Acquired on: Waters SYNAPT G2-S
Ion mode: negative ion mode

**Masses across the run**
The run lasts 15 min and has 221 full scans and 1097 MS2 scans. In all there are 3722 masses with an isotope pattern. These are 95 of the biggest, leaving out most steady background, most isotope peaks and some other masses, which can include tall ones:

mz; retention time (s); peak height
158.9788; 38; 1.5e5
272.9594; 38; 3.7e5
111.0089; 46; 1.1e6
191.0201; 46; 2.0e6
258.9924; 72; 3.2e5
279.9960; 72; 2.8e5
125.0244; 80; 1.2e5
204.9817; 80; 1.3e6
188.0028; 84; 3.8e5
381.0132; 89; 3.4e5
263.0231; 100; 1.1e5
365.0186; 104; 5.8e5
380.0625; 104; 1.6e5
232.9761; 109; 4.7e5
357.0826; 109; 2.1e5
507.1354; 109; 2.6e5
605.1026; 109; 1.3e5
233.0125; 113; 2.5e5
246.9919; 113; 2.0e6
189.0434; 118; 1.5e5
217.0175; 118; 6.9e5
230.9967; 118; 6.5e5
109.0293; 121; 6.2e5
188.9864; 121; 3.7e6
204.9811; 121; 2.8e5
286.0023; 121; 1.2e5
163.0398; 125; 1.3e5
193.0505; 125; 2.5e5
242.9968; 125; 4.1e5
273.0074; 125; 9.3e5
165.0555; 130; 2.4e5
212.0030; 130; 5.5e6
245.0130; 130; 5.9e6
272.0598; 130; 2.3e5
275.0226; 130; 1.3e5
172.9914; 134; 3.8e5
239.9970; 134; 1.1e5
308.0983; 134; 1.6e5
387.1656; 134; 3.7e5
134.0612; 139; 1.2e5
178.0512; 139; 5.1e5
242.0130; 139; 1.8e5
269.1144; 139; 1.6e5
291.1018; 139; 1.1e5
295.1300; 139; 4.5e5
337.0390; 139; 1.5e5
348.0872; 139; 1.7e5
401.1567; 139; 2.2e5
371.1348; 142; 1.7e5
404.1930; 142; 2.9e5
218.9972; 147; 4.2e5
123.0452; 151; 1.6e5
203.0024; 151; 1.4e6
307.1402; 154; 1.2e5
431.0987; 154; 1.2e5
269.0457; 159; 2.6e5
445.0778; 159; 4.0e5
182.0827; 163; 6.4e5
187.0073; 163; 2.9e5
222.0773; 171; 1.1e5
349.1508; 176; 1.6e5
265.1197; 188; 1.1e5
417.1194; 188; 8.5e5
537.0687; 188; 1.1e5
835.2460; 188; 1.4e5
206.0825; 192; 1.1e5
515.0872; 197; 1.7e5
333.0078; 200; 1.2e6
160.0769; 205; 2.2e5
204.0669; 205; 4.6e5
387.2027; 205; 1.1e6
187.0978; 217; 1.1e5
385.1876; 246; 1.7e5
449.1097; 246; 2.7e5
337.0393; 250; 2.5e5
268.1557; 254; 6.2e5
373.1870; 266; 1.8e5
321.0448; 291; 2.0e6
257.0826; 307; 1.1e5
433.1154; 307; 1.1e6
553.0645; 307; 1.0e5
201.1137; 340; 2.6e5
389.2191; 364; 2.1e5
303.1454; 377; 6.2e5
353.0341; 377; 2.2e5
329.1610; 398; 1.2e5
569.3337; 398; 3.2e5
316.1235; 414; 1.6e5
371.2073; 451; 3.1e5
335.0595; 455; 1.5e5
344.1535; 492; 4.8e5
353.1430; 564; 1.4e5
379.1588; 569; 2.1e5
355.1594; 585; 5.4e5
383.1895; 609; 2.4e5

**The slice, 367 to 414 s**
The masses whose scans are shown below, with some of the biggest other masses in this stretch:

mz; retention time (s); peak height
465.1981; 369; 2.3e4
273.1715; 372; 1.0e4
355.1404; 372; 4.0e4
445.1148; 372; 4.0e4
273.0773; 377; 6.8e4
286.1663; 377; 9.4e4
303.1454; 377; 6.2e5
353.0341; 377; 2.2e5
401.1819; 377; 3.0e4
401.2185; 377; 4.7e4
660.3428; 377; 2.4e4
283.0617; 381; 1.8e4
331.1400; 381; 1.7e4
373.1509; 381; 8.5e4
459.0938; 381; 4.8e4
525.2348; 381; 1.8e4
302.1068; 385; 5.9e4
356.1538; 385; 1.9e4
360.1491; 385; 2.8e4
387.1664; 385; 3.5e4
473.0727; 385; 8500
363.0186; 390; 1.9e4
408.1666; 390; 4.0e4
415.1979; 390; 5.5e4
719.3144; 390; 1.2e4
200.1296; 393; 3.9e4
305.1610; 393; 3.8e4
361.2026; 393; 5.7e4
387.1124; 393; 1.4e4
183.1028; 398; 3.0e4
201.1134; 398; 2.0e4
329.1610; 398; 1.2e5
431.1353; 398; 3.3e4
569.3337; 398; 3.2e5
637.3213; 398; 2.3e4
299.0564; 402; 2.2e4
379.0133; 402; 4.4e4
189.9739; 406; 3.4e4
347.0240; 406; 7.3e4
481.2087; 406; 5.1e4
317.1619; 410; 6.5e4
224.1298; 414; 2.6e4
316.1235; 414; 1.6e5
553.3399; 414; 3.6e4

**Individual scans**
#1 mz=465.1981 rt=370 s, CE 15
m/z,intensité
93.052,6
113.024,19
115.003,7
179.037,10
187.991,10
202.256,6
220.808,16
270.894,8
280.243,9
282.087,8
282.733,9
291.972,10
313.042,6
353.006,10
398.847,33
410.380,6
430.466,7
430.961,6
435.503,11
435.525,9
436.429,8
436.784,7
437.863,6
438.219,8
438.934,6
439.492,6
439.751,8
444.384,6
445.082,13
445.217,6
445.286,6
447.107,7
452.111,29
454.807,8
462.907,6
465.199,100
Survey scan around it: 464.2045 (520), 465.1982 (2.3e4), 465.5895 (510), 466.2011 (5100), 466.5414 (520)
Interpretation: Unassigned.

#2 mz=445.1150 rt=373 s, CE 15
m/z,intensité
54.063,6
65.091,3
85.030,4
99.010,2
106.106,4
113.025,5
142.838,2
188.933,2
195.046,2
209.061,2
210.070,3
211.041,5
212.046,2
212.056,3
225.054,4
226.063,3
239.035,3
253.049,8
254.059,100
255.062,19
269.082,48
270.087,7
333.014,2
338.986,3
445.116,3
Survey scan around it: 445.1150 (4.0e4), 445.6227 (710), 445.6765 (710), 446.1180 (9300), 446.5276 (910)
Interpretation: Ion C22H21O10-, likely [M-H]- of C22H22O10; structure open.
Assigned peaks:
445.116: C22H21O10- (precursor)
269.082: C16H13O4-
253.049: C15H9O4-
211.041: C13H7O3-
113.025: C5H5O3-
85.030: C4H5O2-

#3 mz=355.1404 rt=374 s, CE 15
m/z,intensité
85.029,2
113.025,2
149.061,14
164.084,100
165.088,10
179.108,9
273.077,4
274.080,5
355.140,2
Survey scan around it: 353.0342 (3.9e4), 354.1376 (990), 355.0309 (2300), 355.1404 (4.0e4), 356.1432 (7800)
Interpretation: Ion C17H23O8-, likely [M-H]- of C17H24O8; structure open. Likely class: Organooxygen compounds.
Assigned peaks:
355.140: C17H23O8- (precursor)
273.077: C15H13O5-
179.108: C11H15O2-
149.061: C9H9O2-
Candidates for C17H24O8 [M-H]-, with the chance of each:
24% COc1ccc(OC2OC(C(=O)O)C(O)C(O)C2O)c(C(C)(C)C)c1
4% COc1ccc(OC2OC(C(=O)O)C(O)C(O)C2O)cc1C(C)(C)C
72% none of these

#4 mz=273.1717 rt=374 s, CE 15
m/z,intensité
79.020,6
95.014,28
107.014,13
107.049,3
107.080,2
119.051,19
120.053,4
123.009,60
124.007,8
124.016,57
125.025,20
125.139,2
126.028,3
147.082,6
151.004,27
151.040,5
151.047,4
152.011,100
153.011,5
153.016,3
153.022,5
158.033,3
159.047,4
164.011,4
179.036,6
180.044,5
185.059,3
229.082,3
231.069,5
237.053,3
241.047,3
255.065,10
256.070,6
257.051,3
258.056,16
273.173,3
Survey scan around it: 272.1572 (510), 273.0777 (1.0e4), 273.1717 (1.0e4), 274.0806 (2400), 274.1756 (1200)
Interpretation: Not annotated. The spectrum may be mixed.

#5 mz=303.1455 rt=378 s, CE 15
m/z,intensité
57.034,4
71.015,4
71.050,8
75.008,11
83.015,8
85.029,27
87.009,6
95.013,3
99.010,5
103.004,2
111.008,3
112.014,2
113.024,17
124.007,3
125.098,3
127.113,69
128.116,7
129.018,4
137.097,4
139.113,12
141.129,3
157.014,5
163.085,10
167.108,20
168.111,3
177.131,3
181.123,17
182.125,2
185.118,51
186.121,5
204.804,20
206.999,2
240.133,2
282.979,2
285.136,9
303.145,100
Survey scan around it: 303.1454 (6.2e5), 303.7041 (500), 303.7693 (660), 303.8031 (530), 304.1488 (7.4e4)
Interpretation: Ion C14H23O7-, likely [M-H]- of C14H24O7; structure open.
Assigned peaks:
303.145: C14H23O7- (precursor)
285.136: C14H21O6- (H2O lost)
185.118: C10H17O3-
181.123: C11H17O2-
167.108: C10H15O2-
157.014: C6H5O5-
141.129: C9H17O-
139.113: C9H15O-
137.097: C9H13O-
129.018: C5H5O4-
127.113: C8H15O-
125.098: C8H13O-
113.024: C5H5O3-
95.013: C5H3O2-
87.009: C3H3O3-
85.029: C4H5O2-
83.015: C4H3O2-
75.008: C2H3O3-
71.050: C4H7O-
71.015: C3H3O2-
57.034: C3H5O-

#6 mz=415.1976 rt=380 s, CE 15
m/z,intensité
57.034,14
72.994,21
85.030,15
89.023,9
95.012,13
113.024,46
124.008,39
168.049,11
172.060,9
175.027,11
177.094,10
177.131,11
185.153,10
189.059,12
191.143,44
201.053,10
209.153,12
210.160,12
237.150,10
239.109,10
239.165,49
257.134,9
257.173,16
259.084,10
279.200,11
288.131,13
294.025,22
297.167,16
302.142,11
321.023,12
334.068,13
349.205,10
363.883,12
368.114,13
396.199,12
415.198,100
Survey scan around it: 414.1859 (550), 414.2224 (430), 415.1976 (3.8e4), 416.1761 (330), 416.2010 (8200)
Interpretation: Tentative composition C20H31O9-.

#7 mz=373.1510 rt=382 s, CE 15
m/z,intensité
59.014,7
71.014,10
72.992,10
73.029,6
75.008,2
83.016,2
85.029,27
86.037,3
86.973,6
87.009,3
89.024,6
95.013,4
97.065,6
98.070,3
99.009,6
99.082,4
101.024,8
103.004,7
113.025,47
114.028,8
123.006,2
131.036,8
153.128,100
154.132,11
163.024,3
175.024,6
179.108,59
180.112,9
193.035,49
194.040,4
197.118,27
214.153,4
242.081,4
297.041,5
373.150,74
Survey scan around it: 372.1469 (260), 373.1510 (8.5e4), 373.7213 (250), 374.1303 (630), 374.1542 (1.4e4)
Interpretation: Ion formula C17H25O9-; adduct and structure open.
Assigned peaks:
373.150: C17H25O9- (precursor)
197.118: C11H17O3-
193.035: C6H9O7-
179.108: C11H15O2-
175.024: C6H7O6-
153.128: C10H17O-
131.036: C5H7O4-
113.025: C5H5O3-
103.004: C3H3O4-
101.024: C4H5O3-
99.009: C4H3O3-
97.065: C6H9O-
95.013: C5H3O2-
89.024: C3H5O3-
85.029: C4H5O2-
73.029: C3H5O2-
72.992: C2HO3-
71.014: C3H3O2-
59.014: C2H3O2-

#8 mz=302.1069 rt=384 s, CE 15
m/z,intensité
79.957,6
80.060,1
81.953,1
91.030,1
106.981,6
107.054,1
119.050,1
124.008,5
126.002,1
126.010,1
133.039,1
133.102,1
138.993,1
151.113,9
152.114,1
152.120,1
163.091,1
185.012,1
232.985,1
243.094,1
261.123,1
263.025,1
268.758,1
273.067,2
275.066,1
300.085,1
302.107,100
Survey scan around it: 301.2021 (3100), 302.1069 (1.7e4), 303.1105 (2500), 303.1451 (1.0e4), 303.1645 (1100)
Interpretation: Ion C13H20NO5S-, likely [M-H]- of C13H21NO5S; structure open.
Assigned peaks:
302.107: C13H20NO5S- (precursor)
151.113: C10H15O-
133.102: C10H13-
126.002: C5H4NOS-
124.008: C2H6NO3S-
119.050: C8H7O-
107.054: C4H11OS-
106.981: C2H3O3S-

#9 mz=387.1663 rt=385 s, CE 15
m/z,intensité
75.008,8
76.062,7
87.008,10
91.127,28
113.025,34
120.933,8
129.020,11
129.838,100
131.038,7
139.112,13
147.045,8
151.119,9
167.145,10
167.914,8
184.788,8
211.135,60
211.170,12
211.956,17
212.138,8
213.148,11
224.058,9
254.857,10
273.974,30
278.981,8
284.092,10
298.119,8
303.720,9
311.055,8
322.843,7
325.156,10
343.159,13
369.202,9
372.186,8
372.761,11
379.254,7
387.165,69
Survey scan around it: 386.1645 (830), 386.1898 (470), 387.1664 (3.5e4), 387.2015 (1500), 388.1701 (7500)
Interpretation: Mass differences fit C6H8O6 to 211.135.

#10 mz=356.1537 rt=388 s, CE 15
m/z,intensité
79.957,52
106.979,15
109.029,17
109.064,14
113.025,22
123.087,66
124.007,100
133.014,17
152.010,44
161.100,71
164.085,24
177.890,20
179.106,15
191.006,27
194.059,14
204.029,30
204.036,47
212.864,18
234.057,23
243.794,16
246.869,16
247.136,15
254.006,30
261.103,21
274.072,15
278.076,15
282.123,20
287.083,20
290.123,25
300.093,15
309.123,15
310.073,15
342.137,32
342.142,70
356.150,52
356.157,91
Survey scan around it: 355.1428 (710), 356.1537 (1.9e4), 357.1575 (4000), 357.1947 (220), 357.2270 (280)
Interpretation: Mass differences fit C4H8 to 300.093.

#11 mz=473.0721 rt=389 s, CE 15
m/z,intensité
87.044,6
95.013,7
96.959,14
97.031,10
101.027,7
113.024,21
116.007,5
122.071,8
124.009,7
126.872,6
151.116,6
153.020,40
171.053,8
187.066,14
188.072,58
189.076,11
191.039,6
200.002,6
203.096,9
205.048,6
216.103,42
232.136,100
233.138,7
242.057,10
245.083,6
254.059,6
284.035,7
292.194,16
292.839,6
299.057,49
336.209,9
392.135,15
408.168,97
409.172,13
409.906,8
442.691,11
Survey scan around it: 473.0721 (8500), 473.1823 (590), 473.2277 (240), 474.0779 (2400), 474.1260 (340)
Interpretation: No annotation.

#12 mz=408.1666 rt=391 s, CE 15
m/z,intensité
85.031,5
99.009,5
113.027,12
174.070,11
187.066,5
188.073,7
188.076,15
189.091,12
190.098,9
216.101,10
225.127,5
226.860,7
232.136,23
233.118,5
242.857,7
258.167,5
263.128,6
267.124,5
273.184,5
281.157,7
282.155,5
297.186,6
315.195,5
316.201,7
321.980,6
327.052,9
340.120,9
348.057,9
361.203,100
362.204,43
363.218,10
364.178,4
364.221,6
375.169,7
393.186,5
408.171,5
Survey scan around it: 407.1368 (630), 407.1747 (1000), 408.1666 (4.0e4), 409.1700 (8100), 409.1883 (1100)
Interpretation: Mass differences fit C6H8O6 to 232.136.

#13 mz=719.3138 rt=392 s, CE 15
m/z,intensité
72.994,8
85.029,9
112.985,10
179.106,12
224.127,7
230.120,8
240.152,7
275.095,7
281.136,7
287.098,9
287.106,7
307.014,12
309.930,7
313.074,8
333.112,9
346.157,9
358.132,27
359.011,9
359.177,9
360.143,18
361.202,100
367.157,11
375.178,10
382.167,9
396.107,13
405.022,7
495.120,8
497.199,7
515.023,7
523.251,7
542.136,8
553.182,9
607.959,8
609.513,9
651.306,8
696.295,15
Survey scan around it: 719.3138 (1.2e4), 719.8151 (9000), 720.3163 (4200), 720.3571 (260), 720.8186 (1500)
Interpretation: Unassigned.

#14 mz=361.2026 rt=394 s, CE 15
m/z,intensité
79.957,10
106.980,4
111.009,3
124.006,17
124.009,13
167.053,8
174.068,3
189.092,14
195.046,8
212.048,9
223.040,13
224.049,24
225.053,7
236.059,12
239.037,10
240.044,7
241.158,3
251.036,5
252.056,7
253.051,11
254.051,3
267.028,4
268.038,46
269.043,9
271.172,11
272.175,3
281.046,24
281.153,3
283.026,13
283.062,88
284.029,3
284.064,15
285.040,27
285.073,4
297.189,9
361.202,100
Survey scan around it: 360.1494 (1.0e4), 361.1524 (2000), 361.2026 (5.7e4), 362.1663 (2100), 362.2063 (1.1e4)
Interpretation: Tentative composition C21H29O5-. Some main peaks are unassigned, so the spectrum may be mixed.

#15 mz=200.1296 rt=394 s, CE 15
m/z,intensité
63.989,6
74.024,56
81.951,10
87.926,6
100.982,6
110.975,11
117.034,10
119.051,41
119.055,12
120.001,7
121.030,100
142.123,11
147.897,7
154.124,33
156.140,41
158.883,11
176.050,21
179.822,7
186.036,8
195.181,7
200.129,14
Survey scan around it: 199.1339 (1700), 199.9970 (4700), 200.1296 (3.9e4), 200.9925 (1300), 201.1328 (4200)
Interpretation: Mass differences fit CO2 to 156.140, CH2O2 to 154.124.

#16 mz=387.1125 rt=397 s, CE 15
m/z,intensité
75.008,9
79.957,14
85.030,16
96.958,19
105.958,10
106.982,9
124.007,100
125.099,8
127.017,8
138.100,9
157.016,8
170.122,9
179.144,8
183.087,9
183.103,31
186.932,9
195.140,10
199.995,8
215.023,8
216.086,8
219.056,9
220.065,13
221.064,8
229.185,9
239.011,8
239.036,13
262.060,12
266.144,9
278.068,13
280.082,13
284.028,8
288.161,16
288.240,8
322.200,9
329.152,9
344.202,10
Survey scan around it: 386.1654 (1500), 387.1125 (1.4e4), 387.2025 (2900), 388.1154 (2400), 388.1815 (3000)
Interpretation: Unknown.

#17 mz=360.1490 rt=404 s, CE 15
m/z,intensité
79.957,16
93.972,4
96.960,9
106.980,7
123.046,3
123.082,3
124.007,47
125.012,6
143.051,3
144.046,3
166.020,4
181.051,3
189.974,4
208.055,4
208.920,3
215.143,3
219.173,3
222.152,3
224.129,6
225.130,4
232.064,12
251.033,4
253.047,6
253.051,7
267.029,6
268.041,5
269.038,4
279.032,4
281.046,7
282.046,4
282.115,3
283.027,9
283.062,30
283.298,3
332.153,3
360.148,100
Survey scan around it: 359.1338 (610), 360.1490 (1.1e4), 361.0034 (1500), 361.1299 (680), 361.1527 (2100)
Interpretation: Ranked ion formulas (unconfirmed): C16H26NO6S- 0.46.

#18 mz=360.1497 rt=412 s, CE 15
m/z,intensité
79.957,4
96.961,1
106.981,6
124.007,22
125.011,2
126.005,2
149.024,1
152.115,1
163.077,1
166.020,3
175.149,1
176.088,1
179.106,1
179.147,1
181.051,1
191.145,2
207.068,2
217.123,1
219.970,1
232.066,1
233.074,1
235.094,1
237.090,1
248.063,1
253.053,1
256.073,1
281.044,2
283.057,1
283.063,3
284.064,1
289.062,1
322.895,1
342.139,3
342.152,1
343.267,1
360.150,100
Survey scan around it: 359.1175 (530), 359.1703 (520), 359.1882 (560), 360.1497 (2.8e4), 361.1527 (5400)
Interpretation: Ranked ion formulas (unconfirmed): C16H26NO6S- 0.43. Mass differences fit H2O to 342.139.

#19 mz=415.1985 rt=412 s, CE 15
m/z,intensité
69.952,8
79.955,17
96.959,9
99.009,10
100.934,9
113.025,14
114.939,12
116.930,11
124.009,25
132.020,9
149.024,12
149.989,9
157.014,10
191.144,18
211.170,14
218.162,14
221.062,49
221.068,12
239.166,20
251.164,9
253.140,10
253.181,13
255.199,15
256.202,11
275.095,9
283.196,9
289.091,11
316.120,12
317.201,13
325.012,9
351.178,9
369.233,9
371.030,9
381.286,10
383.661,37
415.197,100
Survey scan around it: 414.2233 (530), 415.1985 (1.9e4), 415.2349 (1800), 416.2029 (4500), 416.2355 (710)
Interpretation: Mass differences fit C6H8O6 to 239.166.

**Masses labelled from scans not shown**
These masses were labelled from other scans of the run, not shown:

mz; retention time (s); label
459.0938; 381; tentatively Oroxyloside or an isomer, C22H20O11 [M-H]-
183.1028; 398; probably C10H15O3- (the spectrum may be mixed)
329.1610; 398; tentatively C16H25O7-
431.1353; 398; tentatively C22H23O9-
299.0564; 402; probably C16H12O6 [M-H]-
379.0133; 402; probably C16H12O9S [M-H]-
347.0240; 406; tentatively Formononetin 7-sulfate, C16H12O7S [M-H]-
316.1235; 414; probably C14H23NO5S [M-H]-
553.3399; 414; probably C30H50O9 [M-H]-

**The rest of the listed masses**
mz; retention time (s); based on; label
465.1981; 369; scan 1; unknown
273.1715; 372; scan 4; unknown
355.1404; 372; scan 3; probably C17H24O8 [M-H]-
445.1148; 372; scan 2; probably C22H22O10 [M-H]-
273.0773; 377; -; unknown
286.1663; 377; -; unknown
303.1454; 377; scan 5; probably C14H24O7 [M-H]-
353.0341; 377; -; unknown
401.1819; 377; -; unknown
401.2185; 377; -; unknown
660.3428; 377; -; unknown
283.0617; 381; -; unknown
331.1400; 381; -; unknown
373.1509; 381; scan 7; C17H25O9-
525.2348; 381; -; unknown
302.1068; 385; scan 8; probably C13H21NO5S [M-H]-
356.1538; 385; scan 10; unknown
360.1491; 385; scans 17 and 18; unknown
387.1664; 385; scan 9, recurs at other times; unknown (perhaps background, or a peak's tail)
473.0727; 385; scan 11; unknown
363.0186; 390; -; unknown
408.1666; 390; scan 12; unknown
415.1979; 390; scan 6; tentatively C20H31O9-
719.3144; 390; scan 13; unknown
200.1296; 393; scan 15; unknown
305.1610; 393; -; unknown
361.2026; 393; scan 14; tentatively C21H29O5- (the spectrum may be mixed)
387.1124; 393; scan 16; unknown
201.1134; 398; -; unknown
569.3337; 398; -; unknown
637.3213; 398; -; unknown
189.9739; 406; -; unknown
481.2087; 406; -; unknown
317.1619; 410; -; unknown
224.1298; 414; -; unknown